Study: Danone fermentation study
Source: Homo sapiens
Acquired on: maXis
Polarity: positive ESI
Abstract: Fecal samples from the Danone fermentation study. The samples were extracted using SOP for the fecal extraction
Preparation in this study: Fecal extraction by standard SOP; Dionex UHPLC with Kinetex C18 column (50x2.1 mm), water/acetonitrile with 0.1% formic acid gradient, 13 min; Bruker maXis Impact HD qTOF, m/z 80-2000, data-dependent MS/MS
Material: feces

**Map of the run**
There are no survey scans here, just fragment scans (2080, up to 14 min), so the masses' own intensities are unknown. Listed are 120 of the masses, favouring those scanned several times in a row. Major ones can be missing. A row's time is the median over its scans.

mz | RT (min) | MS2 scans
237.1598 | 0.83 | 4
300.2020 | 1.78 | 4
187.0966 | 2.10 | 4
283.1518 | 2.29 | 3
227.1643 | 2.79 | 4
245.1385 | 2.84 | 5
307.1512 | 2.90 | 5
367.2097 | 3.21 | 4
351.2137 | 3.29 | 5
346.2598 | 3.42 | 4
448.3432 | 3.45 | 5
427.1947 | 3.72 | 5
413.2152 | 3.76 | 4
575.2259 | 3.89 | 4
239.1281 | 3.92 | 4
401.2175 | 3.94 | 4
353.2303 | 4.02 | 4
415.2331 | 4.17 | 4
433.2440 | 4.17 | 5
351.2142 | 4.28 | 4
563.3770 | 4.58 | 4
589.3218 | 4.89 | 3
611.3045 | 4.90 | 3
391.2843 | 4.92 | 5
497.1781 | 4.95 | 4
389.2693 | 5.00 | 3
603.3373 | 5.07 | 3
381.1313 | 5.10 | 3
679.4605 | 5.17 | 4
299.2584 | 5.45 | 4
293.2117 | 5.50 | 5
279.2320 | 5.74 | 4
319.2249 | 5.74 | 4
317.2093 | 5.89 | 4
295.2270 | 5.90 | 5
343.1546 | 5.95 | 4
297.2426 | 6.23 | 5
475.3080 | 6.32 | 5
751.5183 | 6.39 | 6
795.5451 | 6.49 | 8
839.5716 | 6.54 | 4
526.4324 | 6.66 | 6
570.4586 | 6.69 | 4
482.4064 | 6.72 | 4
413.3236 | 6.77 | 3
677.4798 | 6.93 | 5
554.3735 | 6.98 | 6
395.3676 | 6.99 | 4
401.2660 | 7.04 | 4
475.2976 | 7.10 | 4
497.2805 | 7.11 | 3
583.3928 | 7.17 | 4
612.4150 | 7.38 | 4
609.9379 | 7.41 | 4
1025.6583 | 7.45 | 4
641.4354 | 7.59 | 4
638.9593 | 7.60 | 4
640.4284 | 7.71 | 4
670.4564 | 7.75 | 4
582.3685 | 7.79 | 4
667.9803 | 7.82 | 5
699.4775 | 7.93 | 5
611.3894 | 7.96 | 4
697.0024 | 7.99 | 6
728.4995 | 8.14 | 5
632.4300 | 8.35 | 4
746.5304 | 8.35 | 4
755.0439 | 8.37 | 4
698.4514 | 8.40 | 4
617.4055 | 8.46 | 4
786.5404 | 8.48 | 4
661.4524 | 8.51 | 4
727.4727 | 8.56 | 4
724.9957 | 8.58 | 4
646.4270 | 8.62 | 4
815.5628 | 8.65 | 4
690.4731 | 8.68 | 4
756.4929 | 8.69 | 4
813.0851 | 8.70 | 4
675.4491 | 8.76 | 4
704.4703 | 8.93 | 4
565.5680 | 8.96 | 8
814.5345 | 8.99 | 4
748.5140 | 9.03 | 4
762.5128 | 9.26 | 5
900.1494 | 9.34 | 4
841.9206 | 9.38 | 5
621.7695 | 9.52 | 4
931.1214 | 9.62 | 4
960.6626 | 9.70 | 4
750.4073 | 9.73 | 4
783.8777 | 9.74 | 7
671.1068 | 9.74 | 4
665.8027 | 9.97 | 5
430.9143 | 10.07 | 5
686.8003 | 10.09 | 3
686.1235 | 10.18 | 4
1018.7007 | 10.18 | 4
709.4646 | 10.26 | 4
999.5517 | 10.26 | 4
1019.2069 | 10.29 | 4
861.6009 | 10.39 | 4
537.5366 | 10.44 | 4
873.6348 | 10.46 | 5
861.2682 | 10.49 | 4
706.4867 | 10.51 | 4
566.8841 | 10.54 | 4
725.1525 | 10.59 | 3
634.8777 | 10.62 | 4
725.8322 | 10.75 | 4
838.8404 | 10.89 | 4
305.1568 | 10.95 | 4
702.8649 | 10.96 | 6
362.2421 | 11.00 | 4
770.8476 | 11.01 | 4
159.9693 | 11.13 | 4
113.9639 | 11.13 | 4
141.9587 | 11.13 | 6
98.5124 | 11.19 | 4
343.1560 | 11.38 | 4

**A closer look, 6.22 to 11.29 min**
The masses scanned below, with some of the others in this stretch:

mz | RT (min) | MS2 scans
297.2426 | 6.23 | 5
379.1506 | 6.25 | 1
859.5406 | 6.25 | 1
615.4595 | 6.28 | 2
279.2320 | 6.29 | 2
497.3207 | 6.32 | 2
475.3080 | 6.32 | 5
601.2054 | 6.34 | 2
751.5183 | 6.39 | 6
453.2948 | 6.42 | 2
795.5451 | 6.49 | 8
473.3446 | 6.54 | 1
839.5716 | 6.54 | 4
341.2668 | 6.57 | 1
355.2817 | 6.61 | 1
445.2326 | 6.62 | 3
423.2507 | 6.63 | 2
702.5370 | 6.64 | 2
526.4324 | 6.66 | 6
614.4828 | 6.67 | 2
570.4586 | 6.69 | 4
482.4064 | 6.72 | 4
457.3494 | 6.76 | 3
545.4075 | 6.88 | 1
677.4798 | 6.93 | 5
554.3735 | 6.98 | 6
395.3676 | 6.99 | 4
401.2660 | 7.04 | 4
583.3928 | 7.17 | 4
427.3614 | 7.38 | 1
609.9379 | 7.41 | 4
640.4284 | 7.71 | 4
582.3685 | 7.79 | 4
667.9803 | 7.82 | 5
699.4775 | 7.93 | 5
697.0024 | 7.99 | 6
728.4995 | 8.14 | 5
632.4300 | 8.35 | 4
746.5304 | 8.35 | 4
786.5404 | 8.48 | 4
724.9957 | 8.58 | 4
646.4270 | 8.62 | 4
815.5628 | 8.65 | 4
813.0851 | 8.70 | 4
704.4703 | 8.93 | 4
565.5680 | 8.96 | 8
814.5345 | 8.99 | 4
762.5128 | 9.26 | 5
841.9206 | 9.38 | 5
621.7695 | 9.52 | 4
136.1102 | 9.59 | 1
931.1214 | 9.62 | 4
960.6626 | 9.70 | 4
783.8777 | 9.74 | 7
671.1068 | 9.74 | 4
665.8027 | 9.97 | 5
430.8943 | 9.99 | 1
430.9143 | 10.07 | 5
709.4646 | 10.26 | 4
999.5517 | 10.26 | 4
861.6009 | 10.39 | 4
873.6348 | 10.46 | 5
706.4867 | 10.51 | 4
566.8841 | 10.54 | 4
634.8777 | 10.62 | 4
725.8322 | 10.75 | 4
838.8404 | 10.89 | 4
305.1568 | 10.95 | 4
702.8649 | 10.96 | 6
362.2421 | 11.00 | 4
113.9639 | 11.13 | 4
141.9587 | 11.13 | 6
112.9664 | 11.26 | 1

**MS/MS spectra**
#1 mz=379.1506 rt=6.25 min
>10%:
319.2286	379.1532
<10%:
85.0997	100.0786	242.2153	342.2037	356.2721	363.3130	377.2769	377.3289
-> No confident match or formula.

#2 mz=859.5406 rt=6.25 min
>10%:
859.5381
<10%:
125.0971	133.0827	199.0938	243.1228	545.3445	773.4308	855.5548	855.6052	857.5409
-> Tentative composition C43H80NaO15+. A better scan would help confirm this.

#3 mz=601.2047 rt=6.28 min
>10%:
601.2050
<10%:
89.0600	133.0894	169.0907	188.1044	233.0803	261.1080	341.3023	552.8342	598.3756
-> Tentative composition C32H34NaO10+. A better scan would help confirm this.

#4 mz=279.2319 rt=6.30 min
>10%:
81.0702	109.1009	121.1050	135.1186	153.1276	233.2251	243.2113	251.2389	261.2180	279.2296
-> Tentative formulas, best first: C18H31O2+ 0.84. Assuming C18H31O2+: assigned product ions: 243.2113 C18H27+, 153.1276 C10H17O+, 109.1009 C8H13+, 81.0702 C6H9+. Precursor loses 2 H2O to 243.2113.

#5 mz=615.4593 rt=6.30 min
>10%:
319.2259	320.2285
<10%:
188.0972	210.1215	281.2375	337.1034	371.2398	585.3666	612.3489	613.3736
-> The ion is C36H64NaO6+. A better scan would help confirm this.

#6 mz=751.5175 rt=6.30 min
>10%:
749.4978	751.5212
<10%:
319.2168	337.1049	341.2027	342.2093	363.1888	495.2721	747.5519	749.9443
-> Tentative composition C37H76NaO13+. Another ion of the same compound would help confirm this.

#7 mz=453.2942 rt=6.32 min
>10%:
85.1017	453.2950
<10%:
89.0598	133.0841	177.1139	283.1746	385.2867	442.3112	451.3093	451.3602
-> Small ions: 89.0598 C4H9O2+, 85.1017 C6H13+.

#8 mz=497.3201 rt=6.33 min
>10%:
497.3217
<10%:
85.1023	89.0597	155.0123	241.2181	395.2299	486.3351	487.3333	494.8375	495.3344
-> Small ions: 89.0597 C4H9O2+.

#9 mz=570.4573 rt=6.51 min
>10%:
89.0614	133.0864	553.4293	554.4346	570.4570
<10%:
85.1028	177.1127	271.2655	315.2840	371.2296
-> Precursor loses NH3 to 553.4293. Small ions: 133.0864 C6H13O3+.

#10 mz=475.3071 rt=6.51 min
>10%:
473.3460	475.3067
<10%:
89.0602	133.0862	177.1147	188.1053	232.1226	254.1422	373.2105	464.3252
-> Small ions: 133.0862 C6H13O3+, 89.0602 C4H9O2+.

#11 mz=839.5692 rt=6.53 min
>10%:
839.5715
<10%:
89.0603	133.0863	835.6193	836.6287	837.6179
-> Tentative composition C41H84NaO15+. Another ion of the same compound would help confirm this.

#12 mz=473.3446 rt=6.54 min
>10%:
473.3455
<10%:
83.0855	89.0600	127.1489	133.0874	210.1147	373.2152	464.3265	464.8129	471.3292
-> Tentative composition C24H50NaO7+. A better scan would help confirm this.

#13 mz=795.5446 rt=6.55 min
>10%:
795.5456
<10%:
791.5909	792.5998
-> Tentative composition C39H80NaO14+. Another ion of the same compound would help confirm this.

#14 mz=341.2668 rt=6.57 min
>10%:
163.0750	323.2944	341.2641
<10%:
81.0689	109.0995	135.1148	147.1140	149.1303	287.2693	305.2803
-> Unknown.

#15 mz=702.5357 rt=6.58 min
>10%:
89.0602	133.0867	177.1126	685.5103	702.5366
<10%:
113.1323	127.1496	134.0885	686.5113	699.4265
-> Tentative composition C35H76NO12+. A better scan would help confirm this.
Assigned peaks: 702.5366 precursor; 685.5103 C35H73O12+ (NH3 lost); 177.1126 C8H17O4+; 133.0867 C6H13O3+; 113.1323 C8H17+; 89.0602 C4H9O2+
Ranked candidates for C35H72O12 [M+NH4]+: CCCCCCCCCCCCCOCCOCCOCCOCCOCCOCCOCCOCCOCCOCCOCCO: 0.12; other: 0.88

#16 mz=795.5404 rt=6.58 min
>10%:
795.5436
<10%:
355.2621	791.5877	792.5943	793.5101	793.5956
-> Tentative composition C39H80NaO14+. Another ion of the same compound would help confirm this.

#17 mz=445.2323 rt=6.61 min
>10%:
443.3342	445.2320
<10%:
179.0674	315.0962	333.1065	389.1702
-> Tentative composition C20H39NaO7P+. Some main peaks are unassigned, so the spectrum may be mixed.

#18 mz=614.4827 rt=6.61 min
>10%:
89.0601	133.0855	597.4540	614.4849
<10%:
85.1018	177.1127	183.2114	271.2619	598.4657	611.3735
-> The ion is C31H68NO10+.
Assigned peaks: 614.4849 precursor; 271.2619 C17H35O2+; 183.2114 C13H27+; 177.1127 C8H17O4+; 133.0855 C6H13O3+; 89.0601 C4H9O2+; 85.1018 C6H13+

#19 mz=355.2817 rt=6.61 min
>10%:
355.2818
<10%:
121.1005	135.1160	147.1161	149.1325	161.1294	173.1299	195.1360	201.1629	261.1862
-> Small ions: 149.1325 C11H17+, 147.1161 C11H15+, 121.1005 C9H13+.

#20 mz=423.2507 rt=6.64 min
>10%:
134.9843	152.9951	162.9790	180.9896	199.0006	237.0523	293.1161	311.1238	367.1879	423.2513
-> Likely dibutyl 2-dibutoxyphosphorylbutanedioate, CCCCOC(=O)CC(C(=O)OCCCC)P(=O)(OCCCC)OCCCC (C20H39O7P, [M+H]+).
Assigned peaks: 423.2513 precursor; 367.1879 C16H32O7P+ (C4H8 lost); 293.1161 C12H22O6P+; 237.0523 C8H14O6P+; 199.0006 C4H8O7P+; 180.9896 C4H6O6P+; 162.9790 C4H4O5P+; 152.9951 C3H6O5P+; 134.9843 C3H4O4P+
Ranked candidates for C20H39O7P [M+H]+: dibutyl 2-dibutoxyphosphorylbutanedioate, CCCCOC(=O)CC(C(=O)OCCCC)P(=O)(OCCCC)OCCCC: 0.76; other: 0.24

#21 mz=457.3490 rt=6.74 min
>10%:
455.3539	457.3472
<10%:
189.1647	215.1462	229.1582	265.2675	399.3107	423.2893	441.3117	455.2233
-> Unassigned.

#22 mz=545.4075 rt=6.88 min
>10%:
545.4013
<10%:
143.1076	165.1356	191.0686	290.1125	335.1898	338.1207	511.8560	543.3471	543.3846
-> Small ions: 143.1076 C8H15O2+.

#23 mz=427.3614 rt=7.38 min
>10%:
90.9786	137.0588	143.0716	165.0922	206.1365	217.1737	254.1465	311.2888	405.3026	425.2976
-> No confident match or formula.

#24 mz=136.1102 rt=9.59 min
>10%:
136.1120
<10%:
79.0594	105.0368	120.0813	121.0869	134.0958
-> Small ions: 134.0958 C9H12N+, 121.0869 C5H13O3+.

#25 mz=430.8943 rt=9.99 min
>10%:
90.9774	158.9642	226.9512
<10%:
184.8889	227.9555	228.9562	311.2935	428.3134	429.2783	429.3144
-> Reads as inorganic or metal-containing ion.

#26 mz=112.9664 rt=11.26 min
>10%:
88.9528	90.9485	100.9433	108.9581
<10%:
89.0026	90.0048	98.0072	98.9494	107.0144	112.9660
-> Reads as inorganic or metal-containing ion.

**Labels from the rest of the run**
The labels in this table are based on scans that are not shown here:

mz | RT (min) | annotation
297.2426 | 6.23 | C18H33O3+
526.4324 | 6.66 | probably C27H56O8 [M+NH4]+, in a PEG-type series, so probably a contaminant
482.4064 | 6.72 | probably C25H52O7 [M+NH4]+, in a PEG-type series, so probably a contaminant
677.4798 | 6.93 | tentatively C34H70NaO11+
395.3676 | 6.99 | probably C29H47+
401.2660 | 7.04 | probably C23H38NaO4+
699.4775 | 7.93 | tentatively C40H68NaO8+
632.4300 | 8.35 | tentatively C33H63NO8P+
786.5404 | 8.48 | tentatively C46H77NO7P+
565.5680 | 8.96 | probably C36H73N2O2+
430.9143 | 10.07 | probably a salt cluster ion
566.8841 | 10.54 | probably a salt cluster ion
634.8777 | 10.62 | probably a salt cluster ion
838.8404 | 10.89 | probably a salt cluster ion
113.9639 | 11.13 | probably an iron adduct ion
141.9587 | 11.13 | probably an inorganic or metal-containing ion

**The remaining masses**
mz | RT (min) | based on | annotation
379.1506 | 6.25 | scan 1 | not assigned
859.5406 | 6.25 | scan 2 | tentatively C43H80NaO15+
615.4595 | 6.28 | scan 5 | probably C36H64NaO6+
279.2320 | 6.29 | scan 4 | not assigned
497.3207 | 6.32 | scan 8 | not assigned
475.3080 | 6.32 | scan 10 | not assigned
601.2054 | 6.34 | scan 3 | tentatively C32H34NaO10+
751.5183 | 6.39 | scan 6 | tentatively C37H76NaO13+
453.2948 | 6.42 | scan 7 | not assigned
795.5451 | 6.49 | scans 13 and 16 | tentatively C39H80NaO14+
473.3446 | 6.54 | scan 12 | tentatively C24H50NaO7+
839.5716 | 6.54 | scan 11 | tentatively C41H84NaO15+
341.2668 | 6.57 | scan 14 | not assigned
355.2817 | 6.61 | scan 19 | not assigned
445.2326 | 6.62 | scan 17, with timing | probably [M+Na]+ of the molecule that gives 423.2507 (likely dibutyl 2-dibutoxyphosphorylbutanedioate), usually a lab contaminant
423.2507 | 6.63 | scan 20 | likely dibutyl 2-dibutoxyphosphorylbutanedioate, C20H39O7P [M+H]+, usually a lab contaminant
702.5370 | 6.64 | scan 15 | tentatively C35H76NO12+, in a PEG-type series, so probably a contaminant
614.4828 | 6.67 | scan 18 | C31H68NO10+, in a PEG-type series, so probably a contaminant
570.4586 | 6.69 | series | likely a PEG-type polymer or detergent, in a series with steps of C2H4O
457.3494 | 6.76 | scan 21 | not assigned
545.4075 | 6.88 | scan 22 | not assigned
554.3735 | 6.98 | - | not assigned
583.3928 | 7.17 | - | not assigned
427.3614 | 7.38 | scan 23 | not assigned
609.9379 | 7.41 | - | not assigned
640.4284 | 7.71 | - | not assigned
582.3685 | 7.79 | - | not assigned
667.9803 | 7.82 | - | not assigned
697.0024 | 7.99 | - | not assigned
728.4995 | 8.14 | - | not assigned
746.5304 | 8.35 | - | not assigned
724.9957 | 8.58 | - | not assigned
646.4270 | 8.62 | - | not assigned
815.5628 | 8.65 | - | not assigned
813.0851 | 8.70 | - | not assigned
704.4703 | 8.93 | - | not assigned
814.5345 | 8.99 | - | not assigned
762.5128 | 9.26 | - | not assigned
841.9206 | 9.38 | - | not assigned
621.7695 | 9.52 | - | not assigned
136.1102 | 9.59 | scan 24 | not assigned
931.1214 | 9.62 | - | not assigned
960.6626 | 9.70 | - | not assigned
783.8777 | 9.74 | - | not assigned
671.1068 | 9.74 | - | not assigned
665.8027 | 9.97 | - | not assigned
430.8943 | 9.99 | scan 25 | probably an inorganic or metal-containing ion
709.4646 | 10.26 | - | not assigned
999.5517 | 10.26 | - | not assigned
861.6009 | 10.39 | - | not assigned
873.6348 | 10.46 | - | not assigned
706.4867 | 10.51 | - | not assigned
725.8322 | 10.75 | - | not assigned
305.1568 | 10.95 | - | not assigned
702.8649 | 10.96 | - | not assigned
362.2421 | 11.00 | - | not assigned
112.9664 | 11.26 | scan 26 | probably an inorganic or metal-containing ion

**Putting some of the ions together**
- At 6.63 min, 2 masses probably come from one molecule, likely dibutyl 2-dibutoxyphosphorylbutanedioate (C20H39O7P), usually a lab contaminant: 423.2507 [M+H]+ and 445.2326 [M+Na]+.